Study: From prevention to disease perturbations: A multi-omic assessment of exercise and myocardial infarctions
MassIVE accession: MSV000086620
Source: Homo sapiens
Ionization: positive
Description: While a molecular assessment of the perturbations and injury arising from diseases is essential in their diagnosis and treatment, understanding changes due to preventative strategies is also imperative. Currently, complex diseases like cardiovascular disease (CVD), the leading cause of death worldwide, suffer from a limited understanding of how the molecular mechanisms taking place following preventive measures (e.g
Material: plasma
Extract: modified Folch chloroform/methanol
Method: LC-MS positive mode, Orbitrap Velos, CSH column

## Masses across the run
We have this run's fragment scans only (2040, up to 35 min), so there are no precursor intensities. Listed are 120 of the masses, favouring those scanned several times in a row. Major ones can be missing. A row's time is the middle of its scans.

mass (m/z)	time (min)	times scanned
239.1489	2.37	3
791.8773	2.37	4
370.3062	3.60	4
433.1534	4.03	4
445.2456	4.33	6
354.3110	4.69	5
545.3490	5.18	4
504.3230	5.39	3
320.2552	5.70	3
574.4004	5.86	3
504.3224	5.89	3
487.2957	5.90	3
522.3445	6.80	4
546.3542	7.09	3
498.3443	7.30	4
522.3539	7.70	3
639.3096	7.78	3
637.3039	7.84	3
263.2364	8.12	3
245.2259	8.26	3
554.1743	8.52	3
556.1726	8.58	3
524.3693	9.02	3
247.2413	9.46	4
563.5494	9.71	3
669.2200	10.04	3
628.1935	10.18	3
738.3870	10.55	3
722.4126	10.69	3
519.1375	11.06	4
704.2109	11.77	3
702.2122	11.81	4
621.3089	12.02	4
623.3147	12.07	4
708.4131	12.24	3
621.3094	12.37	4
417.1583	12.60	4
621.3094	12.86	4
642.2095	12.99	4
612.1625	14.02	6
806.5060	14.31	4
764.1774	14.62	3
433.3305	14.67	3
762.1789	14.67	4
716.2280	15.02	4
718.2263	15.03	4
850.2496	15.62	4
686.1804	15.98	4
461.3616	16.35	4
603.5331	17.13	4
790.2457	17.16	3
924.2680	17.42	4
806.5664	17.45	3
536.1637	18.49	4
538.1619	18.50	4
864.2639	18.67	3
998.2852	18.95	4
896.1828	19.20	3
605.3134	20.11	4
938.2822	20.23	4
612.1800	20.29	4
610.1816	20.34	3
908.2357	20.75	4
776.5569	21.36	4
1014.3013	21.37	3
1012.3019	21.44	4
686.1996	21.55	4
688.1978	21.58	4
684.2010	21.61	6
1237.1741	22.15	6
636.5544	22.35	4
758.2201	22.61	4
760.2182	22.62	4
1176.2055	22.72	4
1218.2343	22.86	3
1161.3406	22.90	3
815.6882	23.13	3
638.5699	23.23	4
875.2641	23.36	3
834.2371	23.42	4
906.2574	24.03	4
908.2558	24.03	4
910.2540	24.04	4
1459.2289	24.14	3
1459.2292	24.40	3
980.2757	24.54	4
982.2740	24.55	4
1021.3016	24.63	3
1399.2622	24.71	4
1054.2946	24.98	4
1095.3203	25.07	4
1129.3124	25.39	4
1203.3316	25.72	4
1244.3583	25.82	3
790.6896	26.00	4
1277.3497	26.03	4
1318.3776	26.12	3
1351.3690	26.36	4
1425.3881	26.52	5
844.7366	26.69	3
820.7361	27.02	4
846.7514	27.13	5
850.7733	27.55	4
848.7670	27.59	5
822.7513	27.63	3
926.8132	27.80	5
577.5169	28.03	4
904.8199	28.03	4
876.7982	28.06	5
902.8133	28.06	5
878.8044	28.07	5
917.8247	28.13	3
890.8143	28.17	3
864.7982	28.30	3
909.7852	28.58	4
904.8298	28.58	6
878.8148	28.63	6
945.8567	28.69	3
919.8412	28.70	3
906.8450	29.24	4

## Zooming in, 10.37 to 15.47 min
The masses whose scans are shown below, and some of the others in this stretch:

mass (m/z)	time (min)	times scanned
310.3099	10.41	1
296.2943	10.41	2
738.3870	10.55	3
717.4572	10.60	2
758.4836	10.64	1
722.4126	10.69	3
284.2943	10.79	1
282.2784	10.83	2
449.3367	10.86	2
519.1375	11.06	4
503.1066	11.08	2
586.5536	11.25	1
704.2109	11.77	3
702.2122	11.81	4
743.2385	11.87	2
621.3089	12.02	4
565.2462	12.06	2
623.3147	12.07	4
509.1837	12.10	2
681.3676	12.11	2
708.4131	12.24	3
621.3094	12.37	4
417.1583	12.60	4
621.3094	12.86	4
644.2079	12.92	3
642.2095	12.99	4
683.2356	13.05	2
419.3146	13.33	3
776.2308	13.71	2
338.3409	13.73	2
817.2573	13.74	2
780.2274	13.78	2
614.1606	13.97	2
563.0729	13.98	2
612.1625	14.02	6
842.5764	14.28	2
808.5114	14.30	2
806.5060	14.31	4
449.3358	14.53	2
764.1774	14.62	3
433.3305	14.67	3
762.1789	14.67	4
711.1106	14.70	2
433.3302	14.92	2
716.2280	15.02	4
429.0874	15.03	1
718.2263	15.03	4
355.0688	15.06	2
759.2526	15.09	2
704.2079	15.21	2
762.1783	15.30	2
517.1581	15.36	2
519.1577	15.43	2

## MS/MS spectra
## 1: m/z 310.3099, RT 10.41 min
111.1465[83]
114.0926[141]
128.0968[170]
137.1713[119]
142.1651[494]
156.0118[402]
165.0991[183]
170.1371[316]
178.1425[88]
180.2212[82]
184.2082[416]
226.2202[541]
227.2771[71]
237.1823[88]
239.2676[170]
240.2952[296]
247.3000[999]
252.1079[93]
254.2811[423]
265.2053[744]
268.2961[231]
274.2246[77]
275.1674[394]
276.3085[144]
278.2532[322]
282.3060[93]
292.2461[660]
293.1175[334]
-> Tentative composition C20H40NO+. A better scan would help confirm this. Some main peaks are unassigned, so the spectrum may be mixed.

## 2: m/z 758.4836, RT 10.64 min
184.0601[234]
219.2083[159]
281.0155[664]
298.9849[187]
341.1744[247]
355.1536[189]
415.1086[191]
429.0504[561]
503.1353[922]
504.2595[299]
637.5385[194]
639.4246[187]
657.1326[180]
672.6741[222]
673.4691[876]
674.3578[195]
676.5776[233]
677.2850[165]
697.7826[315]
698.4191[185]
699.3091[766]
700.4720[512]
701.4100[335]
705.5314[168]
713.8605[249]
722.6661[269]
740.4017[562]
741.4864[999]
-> Tentative composition C44H64N5O6+. Another ion of the same compound would help confirm this.

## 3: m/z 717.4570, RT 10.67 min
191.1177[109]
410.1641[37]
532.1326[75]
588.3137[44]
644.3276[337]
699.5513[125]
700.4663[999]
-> Tentative composition C42H61N4O6+. A better scan would help confirm this. Some main peaks are unassigned, so the spectrum may be mixed.

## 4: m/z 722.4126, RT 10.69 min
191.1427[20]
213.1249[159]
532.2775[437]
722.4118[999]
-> [M+Na]+ of C42H57N3O6; best candidate, uncertain: Antioxidant TH-1790, Cc1cc(C(C)(C)C)c(O)c(C)c1Cn1c(=O)n(Cc2c(C)cc(C(C)(C)C)c(O)c2C)c(=O)n(Cc2c(C)cc(C(C)(C)C)c(O)c2C)c1=O. Confidence 0.57. Class: Benzene and substituted derivatives.
Assigned peaks:
- 191.1427 C13H19O+
- 213.1249 C13H18NaO+
- 532.2775 C29H39N3NaO5+
- 722.4118 precursor
Structure candidates for C42H57N3O6 [M+Na]+, most likely first:
- Antioxidant TH-1790, Cc1cc(C(C)(C)C)c(O)c(C)c1Cn1c(=O)n(Cc2c(C)cc(C(C)(C)C)c(O)c2C)c(=O)n(Cc2c(C)cc(C(C)(C)C)c(O)c2C)c1=O, p=0.57
- CCc1cc(Cn2c(=O)n(Cc3cc(CC)c(O)c(C(C)(C)C)c3)c(=O)n(Cc3cc(CC)c(O)c(C(C)(C)C)c3)c2=O)cc(C(C)(C)C)c1O, p=0.04
- CC(C)c1cc(Cn2c(=O)n(Cc3cc(C(C)C)c(O)c(C(C)C)c3)c(=O)n(Cc3cc(C(C)C)c(O)c(C(C)C)c3)c2=O)cc(C(C)C)c1O, p=0.04
- other, p=0.35

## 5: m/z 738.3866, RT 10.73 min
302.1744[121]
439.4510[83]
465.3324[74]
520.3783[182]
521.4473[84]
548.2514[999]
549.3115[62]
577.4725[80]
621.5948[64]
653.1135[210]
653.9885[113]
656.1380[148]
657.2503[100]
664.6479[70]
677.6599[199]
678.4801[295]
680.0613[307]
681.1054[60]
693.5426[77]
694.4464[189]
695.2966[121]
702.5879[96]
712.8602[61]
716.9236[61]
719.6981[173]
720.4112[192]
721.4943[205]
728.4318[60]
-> Tentative composition C42H57KN3O6+. Another ion of the same compound would help confirm this.

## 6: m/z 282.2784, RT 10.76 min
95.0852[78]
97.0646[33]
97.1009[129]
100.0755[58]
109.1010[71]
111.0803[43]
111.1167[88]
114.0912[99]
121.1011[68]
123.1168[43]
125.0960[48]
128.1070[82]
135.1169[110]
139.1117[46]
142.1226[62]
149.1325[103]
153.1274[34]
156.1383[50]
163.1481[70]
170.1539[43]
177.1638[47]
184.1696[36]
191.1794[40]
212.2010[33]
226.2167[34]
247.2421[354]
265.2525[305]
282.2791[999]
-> A weak lead: FA 18:1 amide, C18H35NO, [M+H]+. Confidence 0.61.
Assigned peaks:
- 95.0852 C7H11+
- 97.0646 C6H9O+
- 97.1009 C7H13+
- 100.0755 C5H10NO+
- 109.1010 C8H13+
- 111.0803 C7H11O+
- 111.1167 C8H15+
- 114.0912 C6H12NO+
- 121.1011 C9H13+
- 123.1168 C9H15+
- 125.0960 C8H13O+
- 128.1070 C7H14NO+
- 135.1169 C10H15+
- 139.1117 C9H15O+
- 142.1226 C8H16NO+
- 149.1325 C11H17+
- 153.1274 C10H17O+
- 156.1383 C9H18NO+
- 170.1539 C10H20NO+
- 184.1696 C11H22NO+
- 212.2010 C13H26NO+
- 226.2167 C14H28NO+
- 247.2421 C18H31+
- 265.2525 C18H33O+
- 282.2791 precursor

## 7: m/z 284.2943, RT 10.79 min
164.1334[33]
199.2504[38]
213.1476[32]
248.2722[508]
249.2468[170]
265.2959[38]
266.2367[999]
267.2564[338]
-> Tentative composition C18H38NO+. A better scan would help confirm this.

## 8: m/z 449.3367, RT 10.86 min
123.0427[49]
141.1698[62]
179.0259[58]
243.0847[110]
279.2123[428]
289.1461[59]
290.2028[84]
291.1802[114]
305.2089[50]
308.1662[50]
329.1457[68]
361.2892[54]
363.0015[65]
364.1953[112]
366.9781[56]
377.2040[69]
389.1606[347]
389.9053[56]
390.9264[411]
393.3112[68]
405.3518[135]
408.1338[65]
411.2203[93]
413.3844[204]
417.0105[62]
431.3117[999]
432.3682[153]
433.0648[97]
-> Tentative composition C26H45N2O4+. A better scan would help confirm this. Some main peaks are unassigned, so the spectrum may be mixed.

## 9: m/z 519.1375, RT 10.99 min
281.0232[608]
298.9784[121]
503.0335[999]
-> Likely siloxane background ion. A better scan would help confirm this. Confidence 0.93.

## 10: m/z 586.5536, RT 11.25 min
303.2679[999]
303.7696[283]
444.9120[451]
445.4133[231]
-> Tentative composition C39H72NO2+. Confidence 0.51.
Assigned peaks:
- 303.2679 C21H35O+

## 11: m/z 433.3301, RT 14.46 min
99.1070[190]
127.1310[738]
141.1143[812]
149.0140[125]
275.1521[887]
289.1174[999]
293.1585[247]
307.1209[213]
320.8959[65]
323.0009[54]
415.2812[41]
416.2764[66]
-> Tentative composition C27H45O4+. A better scan would help confirm this. Some main peaks are unassigned, so the spectrum may be mixed.

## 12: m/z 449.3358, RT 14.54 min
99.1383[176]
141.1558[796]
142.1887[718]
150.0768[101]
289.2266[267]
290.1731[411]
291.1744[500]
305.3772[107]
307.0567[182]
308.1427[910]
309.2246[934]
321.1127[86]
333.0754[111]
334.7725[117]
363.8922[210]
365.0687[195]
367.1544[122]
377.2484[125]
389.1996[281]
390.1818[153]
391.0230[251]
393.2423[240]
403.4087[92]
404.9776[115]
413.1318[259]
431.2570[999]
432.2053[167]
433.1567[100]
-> Tentative composition C26H45N2O4+. A better scan would help confirm this. Some main peaks are unassigned, so the spectrum may be mixed.

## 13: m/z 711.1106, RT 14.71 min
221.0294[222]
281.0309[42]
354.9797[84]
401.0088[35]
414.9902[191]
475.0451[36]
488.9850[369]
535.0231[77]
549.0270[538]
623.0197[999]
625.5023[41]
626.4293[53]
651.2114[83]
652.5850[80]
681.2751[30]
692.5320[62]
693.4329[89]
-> Likely siloxane background ion. A better scan would help confirm this. Confidence 0.93.

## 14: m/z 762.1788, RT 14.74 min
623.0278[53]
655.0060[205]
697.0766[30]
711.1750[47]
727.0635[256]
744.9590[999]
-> Likely siloxane background ion. A better scan would help confirm this. Confidence 0.93.

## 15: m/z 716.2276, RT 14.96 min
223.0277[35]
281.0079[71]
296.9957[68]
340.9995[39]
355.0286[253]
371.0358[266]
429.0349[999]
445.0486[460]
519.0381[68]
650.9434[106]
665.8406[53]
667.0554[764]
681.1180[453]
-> Likely siloxane background ion. A better scan would help confirm this. Confidence 0.93.

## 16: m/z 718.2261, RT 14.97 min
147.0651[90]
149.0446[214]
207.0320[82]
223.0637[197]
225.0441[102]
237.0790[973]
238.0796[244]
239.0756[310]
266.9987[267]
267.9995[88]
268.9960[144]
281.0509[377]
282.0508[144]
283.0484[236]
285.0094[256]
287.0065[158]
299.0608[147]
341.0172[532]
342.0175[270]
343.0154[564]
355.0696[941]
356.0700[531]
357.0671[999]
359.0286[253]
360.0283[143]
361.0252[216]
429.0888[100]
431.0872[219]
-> Fragments with one fitting formula: 149.0446 C5H9O5+, 147.0651 C6H11O4+.

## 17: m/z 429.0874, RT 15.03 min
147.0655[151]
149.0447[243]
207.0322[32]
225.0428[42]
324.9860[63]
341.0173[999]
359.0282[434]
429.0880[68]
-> Likely siloxane background ion. Confidence 0.95.

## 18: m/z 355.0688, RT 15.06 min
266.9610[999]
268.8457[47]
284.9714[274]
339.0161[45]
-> Likely inorganic or metal-containing ion. Confidence 0.65.

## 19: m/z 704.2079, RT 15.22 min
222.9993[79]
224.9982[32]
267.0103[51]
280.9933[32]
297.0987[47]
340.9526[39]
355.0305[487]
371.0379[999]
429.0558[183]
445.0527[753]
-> Likely siloxane background ion. A better scan would help confirm this. Confidence 0.93.

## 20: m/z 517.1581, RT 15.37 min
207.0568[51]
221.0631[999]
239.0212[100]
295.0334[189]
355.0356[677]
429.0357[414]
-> Likely siloxane background ion. A better scan would help confirm this. Confidence 0.93.

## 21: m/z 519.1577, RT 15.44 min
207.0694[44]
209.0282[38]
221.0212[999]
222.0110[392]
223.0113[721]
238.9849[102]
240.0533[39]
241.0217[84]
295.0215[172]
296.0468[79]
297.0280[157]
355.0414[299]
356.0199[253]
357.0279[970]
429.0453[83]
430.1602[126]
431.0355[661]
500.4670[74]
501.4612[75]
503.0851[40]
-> Likely siloxane background ion. A better scan would help confirm this. Confidence 0.93.

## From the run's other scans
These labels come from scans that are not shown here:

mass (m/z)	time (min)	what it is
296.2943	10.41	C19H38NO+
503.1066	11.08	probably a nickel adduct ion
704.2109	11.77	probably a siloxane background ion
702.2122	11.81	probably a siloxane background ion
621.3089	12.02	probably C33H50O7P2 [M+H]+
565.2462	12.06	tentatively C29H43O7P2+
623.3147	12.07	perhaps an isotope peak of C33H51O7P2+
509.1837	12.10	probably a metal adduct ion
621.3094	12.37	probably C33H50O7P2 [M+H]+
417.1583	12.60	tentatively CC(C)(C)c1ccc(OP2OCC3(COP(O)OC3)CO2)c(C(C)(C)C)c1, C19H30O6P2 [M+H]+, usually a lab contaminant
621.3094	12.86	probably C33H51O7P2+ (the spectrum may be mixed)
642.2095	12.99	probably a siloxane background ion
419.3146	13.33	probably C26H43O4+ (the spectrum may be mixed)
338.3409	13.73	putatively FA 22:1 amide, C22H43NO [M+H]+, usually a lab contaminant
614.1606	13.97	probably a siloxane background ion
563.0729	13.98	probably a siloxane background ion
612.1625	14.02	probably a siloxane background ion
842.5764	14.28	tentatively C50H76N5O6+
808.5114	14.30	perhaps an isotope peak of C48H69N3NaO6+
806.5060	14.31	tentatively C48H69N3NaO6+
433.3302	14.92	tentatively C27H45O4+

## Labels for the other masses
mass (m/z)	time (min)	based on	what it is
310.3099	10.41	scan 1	tentatively C20H40NO+ (the spectrum may be mixed)
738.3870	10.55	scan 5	tentatively C42H57KN3O6+
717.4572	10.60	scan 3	tentatively C42H61N4O6+ (the spectrum may be mixed)
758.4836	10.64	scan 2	tentatively C44H64N5O6+
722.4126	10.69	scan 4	tentatively Antioxidant TH-1790, C42H57N3O6 [M+Na]+, usually a lab contaminant
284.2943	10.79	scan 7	tentatively C18H38NO+
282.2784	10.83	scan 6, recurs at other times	tentatively FA 18:1 amide, C18H35NO [M+H]+, usually a lab contaminant (perhaps background, or a peak's tail)
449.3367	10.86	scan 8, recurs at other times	tentatively C26H45N2O4+ (the spectrum may be mixed) (perhaps background, or a peak's tail)
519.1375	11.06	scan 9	probably a siloxane background ion
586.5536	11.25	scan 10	tentatively C39H72NO2+
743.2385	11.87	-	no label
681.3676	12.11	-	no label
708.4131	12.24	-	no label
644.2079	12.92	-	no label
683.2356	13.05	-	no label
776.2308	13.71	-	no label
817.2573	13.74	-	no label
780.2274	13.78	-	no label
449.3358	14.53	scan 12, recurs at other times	tentatively C26H45N2O4+ (the spectrum may be mixed) (perhaps background, or a peak's tail)
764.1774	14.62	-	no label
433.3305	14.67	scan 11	tentatively C27H45O4+ (the spectrum may be mixed)
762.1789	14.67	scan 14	probably a siloxane background ion
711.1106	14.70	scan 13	probably a siloxane background ion
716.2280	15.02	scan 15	probably a siloxane background ion
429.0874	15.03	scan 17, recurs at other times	probably a siloxane background ion (perhaps background, or a peak's tail)
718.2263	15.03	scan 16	no label
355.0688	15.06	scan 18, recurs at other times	probably an inorganic or metal-containing ion (perhaps background, or a peak's tail)
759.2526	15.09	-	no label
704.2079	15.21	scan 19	probably a siloxane background ion
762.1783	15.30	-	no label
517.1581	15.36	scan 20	probably a siloxane background ion
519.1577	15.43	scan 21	probably a siloxane background ion